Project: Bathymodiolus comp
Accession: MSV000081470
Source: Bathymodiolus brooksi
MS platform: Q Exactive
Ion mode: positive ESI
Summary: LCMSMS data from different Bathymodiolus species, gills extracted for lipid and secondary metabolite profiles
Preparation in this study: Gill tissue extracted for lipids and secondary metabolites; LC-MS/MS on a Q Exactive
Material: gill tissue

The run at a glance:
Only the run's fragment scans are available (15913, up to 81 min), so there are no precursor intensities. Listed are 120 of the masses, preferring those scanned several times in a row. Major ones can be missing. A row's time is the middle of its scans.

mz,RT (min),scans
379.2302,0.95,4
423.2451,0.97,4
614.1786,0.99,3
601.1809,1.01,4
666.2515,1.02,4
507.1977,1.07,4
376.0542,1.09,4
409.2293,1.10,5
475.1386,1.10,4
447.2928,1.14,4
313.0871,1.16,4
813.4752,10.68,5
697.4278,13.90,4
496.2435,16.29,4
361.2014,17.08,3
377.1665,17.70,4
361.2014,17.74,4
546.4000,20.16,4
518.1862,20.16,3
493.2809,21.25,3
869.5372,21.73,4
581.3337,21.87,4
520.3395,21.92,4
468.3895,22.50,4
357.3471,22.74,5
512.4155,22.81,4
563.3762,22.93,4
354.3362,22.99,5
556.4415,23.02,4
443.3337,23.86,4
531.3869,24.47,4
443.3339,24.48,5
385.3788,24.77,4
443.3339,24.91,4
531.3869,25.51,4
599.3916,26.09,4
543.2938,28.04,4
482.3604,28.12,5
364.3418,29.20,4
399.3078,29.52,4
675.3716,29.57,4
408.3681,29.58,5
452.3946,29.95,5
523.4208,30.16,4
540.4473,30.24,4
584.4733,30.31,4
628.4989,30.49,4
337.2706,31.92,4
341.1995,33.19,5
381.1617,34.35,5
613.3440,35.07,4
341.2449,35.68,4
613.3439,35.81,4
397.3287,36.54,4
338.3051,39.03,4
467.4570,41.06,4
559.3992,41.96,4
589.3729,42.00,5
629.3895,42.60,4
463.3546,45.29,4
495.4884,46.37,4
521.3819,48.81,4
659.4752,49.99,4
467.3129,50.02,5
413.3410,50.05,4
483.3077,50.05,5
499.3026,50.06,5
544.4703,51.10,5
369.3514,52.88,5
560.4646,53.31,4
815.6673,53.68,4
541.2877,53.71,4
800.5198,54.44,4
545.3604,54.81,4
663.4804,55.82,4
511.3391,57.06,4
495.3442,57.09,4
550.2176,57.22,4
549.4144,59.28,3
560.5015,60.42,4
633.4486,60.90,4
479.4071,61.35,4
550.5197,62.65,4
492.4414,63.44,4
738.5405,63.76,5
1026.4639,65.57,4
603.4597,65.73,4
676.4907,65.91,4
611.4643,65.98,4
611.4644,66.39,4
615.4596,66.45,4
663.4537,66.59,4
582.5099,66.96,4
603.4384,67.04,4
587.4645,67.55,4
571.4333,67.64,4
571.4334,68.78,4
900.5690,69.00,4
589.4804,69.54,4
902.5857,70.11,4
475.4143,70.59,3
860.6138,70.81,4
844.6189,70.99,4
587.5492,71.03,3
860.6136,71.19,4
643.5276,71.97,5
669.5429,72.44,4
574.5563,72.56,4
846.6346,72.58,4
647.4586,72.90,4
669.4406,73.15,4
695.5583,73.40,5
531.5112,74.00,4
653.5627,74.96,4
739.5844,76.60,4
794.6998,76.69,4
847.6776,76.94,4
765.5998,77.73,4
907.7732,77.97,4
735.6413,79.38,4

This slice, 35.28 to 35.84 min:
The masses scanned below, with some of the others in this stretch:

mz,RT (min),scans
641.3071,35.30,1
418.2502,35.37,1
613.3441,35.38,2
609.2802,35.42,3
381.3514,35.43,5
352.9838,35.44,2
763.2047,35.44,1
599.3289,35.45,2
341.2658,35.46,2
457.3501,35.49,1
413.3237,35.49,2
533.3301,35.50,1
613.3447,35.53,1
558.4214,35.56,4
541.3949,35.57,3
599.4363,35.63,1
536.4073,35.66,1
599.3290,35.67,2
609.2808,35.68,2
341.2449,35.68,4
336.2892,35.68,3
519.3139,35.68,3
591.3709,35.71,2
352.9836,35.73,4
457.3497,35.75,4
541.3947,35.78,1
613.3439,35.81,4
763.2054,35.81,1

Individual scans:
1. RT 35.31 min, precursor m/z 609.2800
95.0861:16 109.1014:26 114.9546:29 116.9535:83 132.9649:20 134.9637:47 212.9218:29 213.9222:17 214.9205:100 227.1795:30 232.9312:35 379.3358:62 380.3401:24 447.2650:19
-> By mass alone: 109.1014 C8H13+, 95.0861 C7H11+.

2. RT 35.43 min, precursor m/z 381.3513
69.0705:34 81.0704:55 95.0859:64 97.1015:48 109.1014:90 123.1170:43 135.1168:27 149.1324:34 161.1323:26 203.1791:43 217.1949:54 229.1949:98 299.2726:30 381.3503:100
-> By mass alone: 135.1168 C10H15+, 123.1170 C9H15+, 109.1014 C8H13+, 97.1015 C7H13+, 95.0859 C7H11+, 81.0704 C6H9+, 69.0705 C5H9+.

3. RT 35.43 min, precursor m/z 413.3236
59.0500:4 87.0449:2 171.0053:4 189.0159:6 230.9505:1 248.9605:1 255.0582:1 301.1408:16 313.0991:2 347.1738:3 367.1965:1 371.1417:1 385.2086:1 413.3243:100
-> Unknown.

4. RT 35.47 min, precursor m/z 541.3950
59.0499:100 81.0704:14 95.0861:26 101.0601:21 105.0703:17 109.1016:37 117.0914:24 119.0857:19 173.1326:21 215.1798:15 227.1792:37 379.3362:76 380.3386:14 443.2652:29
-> Tentatively PPG (9), CC(O)COC(C)COC(C)COC(C)COC(C)COC(C)COC(C)COC(C)COC(C)CO (C27H56O10, [M+H]+). A better scan would help confirm this.
Candidates for C27H56O10 [M+H]+, with the chance of each:
- PPG (9), CC(O)COC(C)COC(C)COC(C)COC(C)COC(C)COC(C)COC(C)COC(C)CO: 59%
- not listed: 41%
Peak assignments:
- 59.0499 = C3H7O+
- 81.0704 = C6H9+
- 95.0861 = C7H11+
- 101.0601 = C5H9O2+
- 105.0703 = C8H9+
- 109.1016 = C8H13+
- 117.0914 = C6H13O2+
- 119.0857 = C9H11+
- 173.1326 = C13H17+
- 215.1798 = C16H23+
- 227.1792 = C17H23+

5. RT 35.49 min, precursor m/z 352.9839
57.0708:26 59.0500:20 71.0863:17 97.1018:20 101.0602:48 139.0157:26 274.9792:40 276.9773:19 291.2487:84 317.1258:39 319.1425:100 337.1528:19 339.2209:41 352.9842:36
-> By mass alone: 101.0602 C5H9O2+, 97.1018 C7H13+.

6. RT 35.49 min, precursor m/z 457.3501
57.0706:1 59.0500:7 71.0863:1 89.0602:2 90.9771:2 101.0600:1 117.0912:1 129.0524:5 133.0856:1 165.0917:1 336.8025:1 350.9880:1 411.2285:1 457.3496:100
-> By mass alone: 165.0917 C10H13O2+, 117.0912 C6H13O2+, 101.0600 C5H9O2+, 89.0602 C4H9O2+.

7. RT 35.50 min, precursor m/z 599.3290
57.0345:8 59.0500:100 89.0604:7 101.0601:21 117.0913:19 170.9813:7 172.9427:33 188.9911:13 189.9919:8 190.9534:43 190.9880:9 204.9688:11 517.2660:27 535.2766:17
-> By mass alone: 117.0913 C6H13O2+, 101.0601 C5H9O2+, 89.0604 C4H9O2+.

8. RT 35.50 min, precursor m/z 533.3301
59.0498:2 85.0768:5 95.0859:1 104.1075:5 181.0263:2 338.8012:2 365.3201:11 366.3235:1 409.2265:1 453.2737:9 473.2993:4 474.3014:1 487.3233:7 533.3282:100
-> By mass alone: 104.1075 C5H14NO+, 95.0859 C7H11+, 85.0768 C4H9N2+, 59.0498 C3H7O+.

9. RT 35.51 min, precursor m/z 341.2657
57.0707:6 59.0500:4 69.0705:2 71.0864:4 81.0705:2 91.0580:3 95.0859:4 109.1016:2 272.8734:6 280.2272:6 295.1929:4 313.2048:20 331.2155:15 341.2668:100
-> By mass alone: 109.1016 C8H13+, 95.0859 C7H11+, 81.0705 C6H9+, 69.0705 C5H9+.

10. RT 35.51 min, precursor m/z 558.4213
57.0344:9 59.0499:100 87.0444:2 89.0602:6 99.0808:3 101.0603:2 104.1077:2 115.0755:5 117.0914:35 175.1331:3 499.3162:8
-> Tentatively PPG (9), CC(O)COC(C)COC(C)COC(C)COC(C)COC(C)COC(C)COC(C)COC(C)CO (C27H56O10, [M+NH4]+). Class: Organooxygen compounds.
Candidates for C27H56O10 [M+NH4]+, with the chance of each:
- PPG (9), CC(O)COC(C)COC(C)COC(C)COC(C)COC(C)COC(C)COC(C)COC(C)CO: 58%
- not listed: 42%
Peak assignments:
- 57.0344 = C3H5O+
- 59.0499 = C3H7O+
- 89.0602 = C4H9O2+
- 115.0755 = C6H11O2+
- 117.0914 = C6H13O2+

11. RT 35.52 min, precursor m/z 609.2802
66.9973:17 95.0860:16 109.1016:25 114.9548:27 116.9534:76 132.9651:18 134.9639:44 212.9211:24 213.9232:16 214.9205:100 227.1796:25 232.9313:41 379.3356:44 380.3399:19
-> By mass alone: 109.1016 C8H13+, 95.0860 C7H11+.

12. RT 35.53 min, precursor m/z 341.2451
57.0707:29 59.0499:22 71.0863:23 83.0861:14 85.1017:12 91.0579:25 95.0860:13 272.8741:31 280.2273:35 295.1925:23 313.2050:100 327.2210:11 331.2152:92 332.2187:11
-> Tentative composition C21H34NaO2+. Another ion of the same compound would help confirm this.

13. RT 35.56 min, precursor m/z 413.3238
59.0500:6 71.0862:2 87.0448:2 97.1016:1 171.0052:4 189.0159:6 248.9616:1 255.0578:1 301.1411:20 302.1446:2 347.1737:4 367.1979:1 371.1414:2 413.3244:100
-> By mass alone: 97.1016 C7H13+, 87.0448 C4H7O2+, 71.0862 C5H11+.

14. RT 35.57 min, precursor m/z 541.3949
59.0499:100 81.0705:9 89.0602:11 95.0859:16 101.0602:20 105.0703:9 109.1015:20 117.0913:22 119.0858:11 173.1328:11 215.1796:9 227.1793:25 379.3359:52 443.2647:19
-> Likely PPG (9), CC(O)COC(C)COC(C)COC(C)COC(C)COC(C)COC(C)COC(C)COC(C)CO or a close isomer (C27H56O10, [M+H]+).
Candidates for C27H56O10 [M+H]+, with the chance of each:
- PPG (9), CC(O)COC(C)COC(C)COC(C)COC(C)COC(C)COC(C)COC(C)COC(C)CO: 34%
- not listed: 66%
Peak assignments:
- 59.0499 = C3H7O+
- 81.0705 = C6H9+
- 89.0602 = C4H9O2+
- 95.0859 = C7H11+
- 101.0602 = C5H9O2+
- 105.0703 = C8H9+
- 109.1015 = C8H13+
- 117.0913 = C6H13O2+
- 119.0858 = C9H11+
- 173.1328 = C13H17+
- 215.1796 = C16H23+
- 227.1793 = C17H23+

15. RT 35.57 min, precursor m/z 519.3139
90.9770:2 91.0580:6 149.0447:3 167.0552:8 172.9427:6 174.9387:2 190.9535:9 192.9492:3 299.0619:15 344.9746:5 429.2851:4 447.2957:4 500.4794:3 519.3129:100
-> Reads as siloxane background ion. A better scan would help confirm this.

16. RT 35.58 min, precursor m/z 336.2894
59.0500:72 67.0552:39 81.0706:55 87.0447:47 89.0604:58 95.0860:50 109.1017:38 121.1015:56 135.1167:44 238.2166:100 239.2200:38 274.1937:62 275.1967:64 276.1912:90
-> Tentative composition C21H38NO2+.
Peak assignments:
- 59.0500 = C3H7O+
- 67.0552 = C5H7+
- 81.0706 = C6H9+
- 87.0447 = C4H7O2+
- 95.0860 = C7H11+
- 109.1017 = C8H13+
- 121.1015 = C9H13+
- 135.1167 = C10H15+
- 238.2166 = C15H28NO+ (loss of C6H10O)

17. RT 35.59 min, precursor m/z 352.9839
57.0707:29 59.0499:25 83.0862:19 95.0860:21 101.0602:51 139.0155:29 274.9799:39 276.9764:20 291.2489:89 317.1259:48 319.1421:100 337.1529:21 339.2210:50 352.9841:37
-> By mass alone: 101.0602 C5H9O2+, 95.0860 C7H11+, 83.0862 C6H11+.

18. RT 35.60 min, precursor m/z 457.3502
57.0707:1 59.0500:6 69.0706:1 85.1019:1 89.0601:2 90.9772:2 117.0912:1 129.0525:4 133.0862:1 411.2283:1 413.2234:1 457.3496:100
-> By mass alone: 133.0862 C6H13O3+, 117.0912 C6H13O2+, 89.0601 C4H9O2+, 85.1019 C6H13+, 69.0706 C5H9+.

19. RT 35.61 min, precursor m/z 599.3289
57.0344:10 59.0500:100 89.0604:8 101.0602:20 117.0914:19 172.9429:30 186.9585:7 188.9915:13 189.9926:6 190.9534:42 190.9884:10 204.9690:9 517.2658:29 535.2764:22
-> By mass alone: 117.0914 C6H13O2+, 101.0602 C5H9O2+, 89.0604 C4H9O2+.

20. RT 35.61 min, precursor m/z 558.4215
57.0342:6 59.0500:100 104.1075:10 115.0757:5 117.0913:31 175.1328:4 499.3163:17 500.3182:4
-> Likely PPG (9), CC(O)COC(C)COC(C)COC(C)COC(C)COC(C)COC(C)COC(C)COC(C)CO (C27H56O10, [M+NH4]+).
Candidates for C27H56O10 [M+NH4]+, with the chance of each:
- PPG (9), CC(O)COC(C)COC(C)COC(C)COC(C)COC(C)COC(C)COC(C)COC(C)CO: 89%
- not listed: 11%
Peak assignments:
- 57.0342 = C3H5O+
- 59.0500 = C3H7O+
- 115.0757 = C6H11O2+
- 117.0913 = C6H13O2+
- 175.1328 = C9H19O3+

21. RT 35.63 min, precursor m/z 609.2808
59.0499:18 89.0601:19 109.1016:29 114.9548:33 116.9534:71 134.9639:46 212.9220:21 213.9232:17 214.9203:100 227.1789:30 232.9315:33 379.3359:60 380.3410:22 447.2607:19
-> By mass alone: 109.1016 C8H13+, 89.0601 C4H9O2+.

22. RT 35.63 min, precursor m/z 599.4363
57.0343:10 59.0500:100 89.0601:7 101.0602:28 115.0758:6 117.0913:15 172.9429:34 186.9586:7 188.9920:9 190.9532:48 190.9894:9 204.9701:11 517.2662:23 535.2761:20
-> Tentatively CC(O)COC(C)COC(C)COC(C)COC(C)COCC(C)OCC(C)OCC(C)OCC(C)OCC(C)O or a related isomer (C30H62O11, [M+H]+).
Peak assignments:
- 57.0343 = C3H5O+
- 59.0500 = C3H7O+
- 89.0601 = C4H9O2+
- 101.0602 = C5H9O2+
- 115.0758 = C6H11O2+
- 117.0913 = C6H13O2+

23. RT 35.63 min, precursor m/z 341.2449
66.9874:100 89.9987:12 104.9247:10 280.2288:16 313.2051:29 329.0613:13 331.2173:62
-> Composition C21H34NaO2+; not identified further. Another ion of the same compound would help confirm this.

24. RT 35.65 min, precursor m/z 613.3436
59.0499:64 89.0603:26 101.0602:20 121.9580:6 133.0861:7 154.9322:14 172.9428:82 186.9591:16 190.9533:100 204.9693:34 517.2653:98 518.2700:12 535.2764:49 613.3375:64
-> By mass alone: 133.0861 C6H13O3+, 101.0602 C5H9O2+, 89.0603 C4H9O2+.

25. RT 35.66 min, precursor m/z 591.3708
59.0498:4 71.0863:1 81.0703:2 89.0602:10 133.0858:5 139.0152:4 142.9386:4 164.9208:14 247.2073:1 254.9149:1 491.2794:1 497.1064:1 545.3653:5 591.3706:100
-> By mass alone: 89.0602 C4H9O2+, 81.0703 C6H9+, 59.0498 C3H7O+.

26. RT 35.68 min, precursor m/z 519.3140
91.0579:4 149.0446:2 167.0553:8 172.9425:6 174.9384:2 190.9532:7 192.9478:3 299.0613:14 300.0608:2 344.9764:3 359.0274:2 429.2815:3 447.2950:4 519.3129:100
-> Reads as siloxane background ion.

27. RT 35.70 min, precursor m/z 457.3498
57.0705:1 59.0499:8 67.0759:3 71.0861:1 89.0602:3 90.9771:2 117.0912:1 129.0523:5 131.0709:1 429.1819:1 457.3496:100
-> By mass alone: 131.0709 C6H11O3+, 117.0912 C6H13O2+, 89.0602 C4H9O2+, 71.0861 C5H11+, 57.0705 C4H9+.

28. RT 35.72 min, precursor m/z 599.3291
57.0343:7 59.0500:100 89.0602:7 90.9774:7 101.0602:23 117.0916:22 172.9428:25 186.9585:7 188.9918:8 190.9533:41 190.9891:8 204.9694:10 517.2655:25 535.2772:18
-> By mass alone: 117.0916 C6H13O2+, 101.0602 C5H9O2+, 89.0602 C4H9O2+.

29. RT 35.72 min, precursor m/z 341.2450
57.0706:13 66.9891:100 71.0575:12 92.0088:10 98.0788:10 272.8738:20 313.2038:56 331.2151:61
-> Composition C21H34NaO2+; not identified further. Another ion of the same compound would help confirm this.

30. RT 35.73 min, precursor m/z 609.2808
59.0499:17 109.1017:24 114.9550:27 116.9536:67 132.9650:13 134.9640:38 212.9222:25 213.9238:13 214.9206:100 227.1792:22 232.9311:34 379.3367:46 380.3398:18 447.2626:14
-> By mass alone: 109.1017 C8H13+.

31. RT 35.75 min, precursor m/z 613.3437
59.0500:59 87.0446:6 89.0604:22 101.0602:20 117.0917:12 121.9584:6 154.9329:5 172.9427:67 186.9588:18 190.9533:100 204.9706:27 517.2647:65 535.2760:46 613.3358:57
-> By mass alone: 117.0917 C6H13O2+, 101.0602 C5H9O2+, 89.0604 C4H9O2+, 87.0446 C4H7O2+.

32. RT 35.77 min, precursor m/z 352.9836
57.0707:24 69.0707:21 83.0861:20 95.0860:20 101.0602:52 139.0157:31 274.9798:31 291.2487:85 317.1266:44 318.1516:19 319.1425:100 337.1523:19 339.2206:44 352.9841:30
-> By mass alone: 101.0602 C5H9O2+, 95.0860 C7H11+, 83.0861 C6H11+.

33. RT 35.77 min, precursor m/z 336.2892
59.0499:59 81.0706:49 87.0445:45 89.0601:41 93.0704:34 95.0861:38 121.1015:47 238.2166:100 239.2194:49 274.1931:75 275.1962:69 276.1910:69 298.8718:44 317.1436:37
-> Tentative composition C21H38NO2+.
Peak assignments:
- 59.0499 = C3H7O+
- 81.0706 = C6H9+
- 87.0445 = C4H7O2+
- 93.0704 = C7H9+
- 95.0861 = C7H11+
- 121.1015 = C9H13+
- 238.2166 = C15H28NO+ (loss of C6H10O)

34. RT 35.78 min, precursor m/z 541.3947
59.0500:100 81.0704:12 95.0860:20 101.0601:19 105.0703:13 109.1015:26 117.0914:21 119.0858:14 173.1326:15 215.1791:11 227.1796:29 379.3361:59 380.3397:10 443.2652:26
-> Tentatively PPG (9), CC(O)COC(C)COC(C)COC(C)COC(C)COC(C)COC(C)COC(C)COC(C)CO (C27H56O10, [M+H]+). A better scan would help confirm this.
Candidates for C27H56O10 [M+H]+, with the chance of each:
- PPG (9), CC(O)COC(C)COC(C)COC(C)COC(C)COC(C)COC(C)COC(C)COC(C)CO: 68%
- not listed: 32%
Peak assignments:
- 59.0500 = C3H7O+
- 81.0704 = C6H9+
- 95.0860 = C7H11+
- 101.0601 = C5H9O2+
- 105.0703 = C8H9+
- 109.1015 = C8H13+
- 117.0914 = C6H13O2+
- 119.0858 = C9H11+
- 173.1326 = C13H17+
- 227.1796 = C17H23+

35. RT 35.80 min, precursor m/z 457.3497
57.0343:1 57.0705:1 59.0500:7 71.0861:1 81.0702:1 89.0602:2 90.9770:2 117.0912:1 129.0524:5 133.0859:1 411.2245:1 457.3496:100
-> By mass alone: 133.0859 C6H13O3+, 117.0912 C6H13O2+, 89.0602 C4H9O2+, 81.0702 C6H9+, 71.0861 C5H11+, 57.0705 C4H9+.

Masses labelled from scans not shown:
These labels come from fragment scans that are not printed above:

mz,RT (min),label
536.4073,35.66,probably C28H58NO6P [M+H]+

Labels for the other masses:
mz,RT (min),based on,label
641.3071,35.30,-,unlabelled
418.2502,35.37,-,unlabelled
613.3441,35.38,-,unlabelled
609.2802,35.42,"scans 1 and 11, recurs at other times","unlabelled (perhaps background, or a peak's tail)"
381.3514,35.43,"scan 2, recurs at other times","unlabelled (perhaps background, or a peak's tail)"
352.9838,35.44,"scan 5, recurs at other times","unlabelled (perhaps background, or a peak's tail)"
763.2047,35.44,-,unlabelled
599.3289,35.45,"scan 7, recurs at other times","unlabelled (perhaps background, or a peak's tail)"
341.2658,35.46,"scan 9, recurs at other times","unlabelled (perhaps background, or a peak's tail)"
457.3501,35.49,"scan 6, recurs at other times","unlabelled (perhaps background, or a peak's tail)"
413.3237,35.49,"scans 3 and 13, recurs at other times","unlabelled (perhaps background, or a peak's tail)"
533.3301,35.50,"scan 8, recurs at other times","unlabelled (perhaps background, or a peak's tail)"
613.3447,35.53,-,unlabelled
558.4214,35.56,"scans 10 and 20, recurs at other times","likely PPG (9), C27H56O10 [M+NH4]+, usually a lab contaminant (perhaps background, or a peak's tail)"
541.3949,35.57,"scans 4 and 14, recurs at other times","likely PPG (9) or an isomer, C27H56O10 [M+H]+, usually a lab contaminant (perhaps background, or a peak's tail)"
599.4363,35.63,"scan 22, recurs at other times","tentatively CC(O)COC(C)COC(C)COC(C)COC(C)COCC(C)OCC(C)OCC(C)OCC(C)OCC(C)O or an isomer, C30H62O11 [M+H]+, usually a lab contaminant (perhaps background, or a peak's tail)"
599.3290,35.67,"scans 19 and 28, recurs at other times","unlabelled (perhaps background, or a peak's tail)"
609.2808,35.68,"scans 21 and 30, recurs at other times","unlabelled (perhaps background, or a peak's tail)"
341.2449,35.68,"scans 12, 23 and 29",tentatively C21H34NaO2+
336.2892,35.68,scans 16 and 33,tentatively C21H38NO2+
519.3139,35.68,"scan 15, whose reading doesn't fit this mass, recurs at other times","unlabelled (perhaps background, or a peak's tail)"
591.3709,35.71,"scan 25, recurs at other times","unlabelled (perhaps background, or a peak's tail)"
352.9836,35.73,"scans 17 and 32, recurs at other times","unlabelled (perhaps background, or a peak's tail)"
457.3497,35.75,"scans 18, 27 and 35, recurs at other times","unlabelled (perhaps background, or a peak's tail)"
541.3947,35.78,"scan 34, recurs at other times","tentatively PPG (9), C27H56O10 [M+H]+, usually a lab contaminant (perhaps background, or a peak's tail)"
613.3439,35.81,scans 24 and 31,unlabelled
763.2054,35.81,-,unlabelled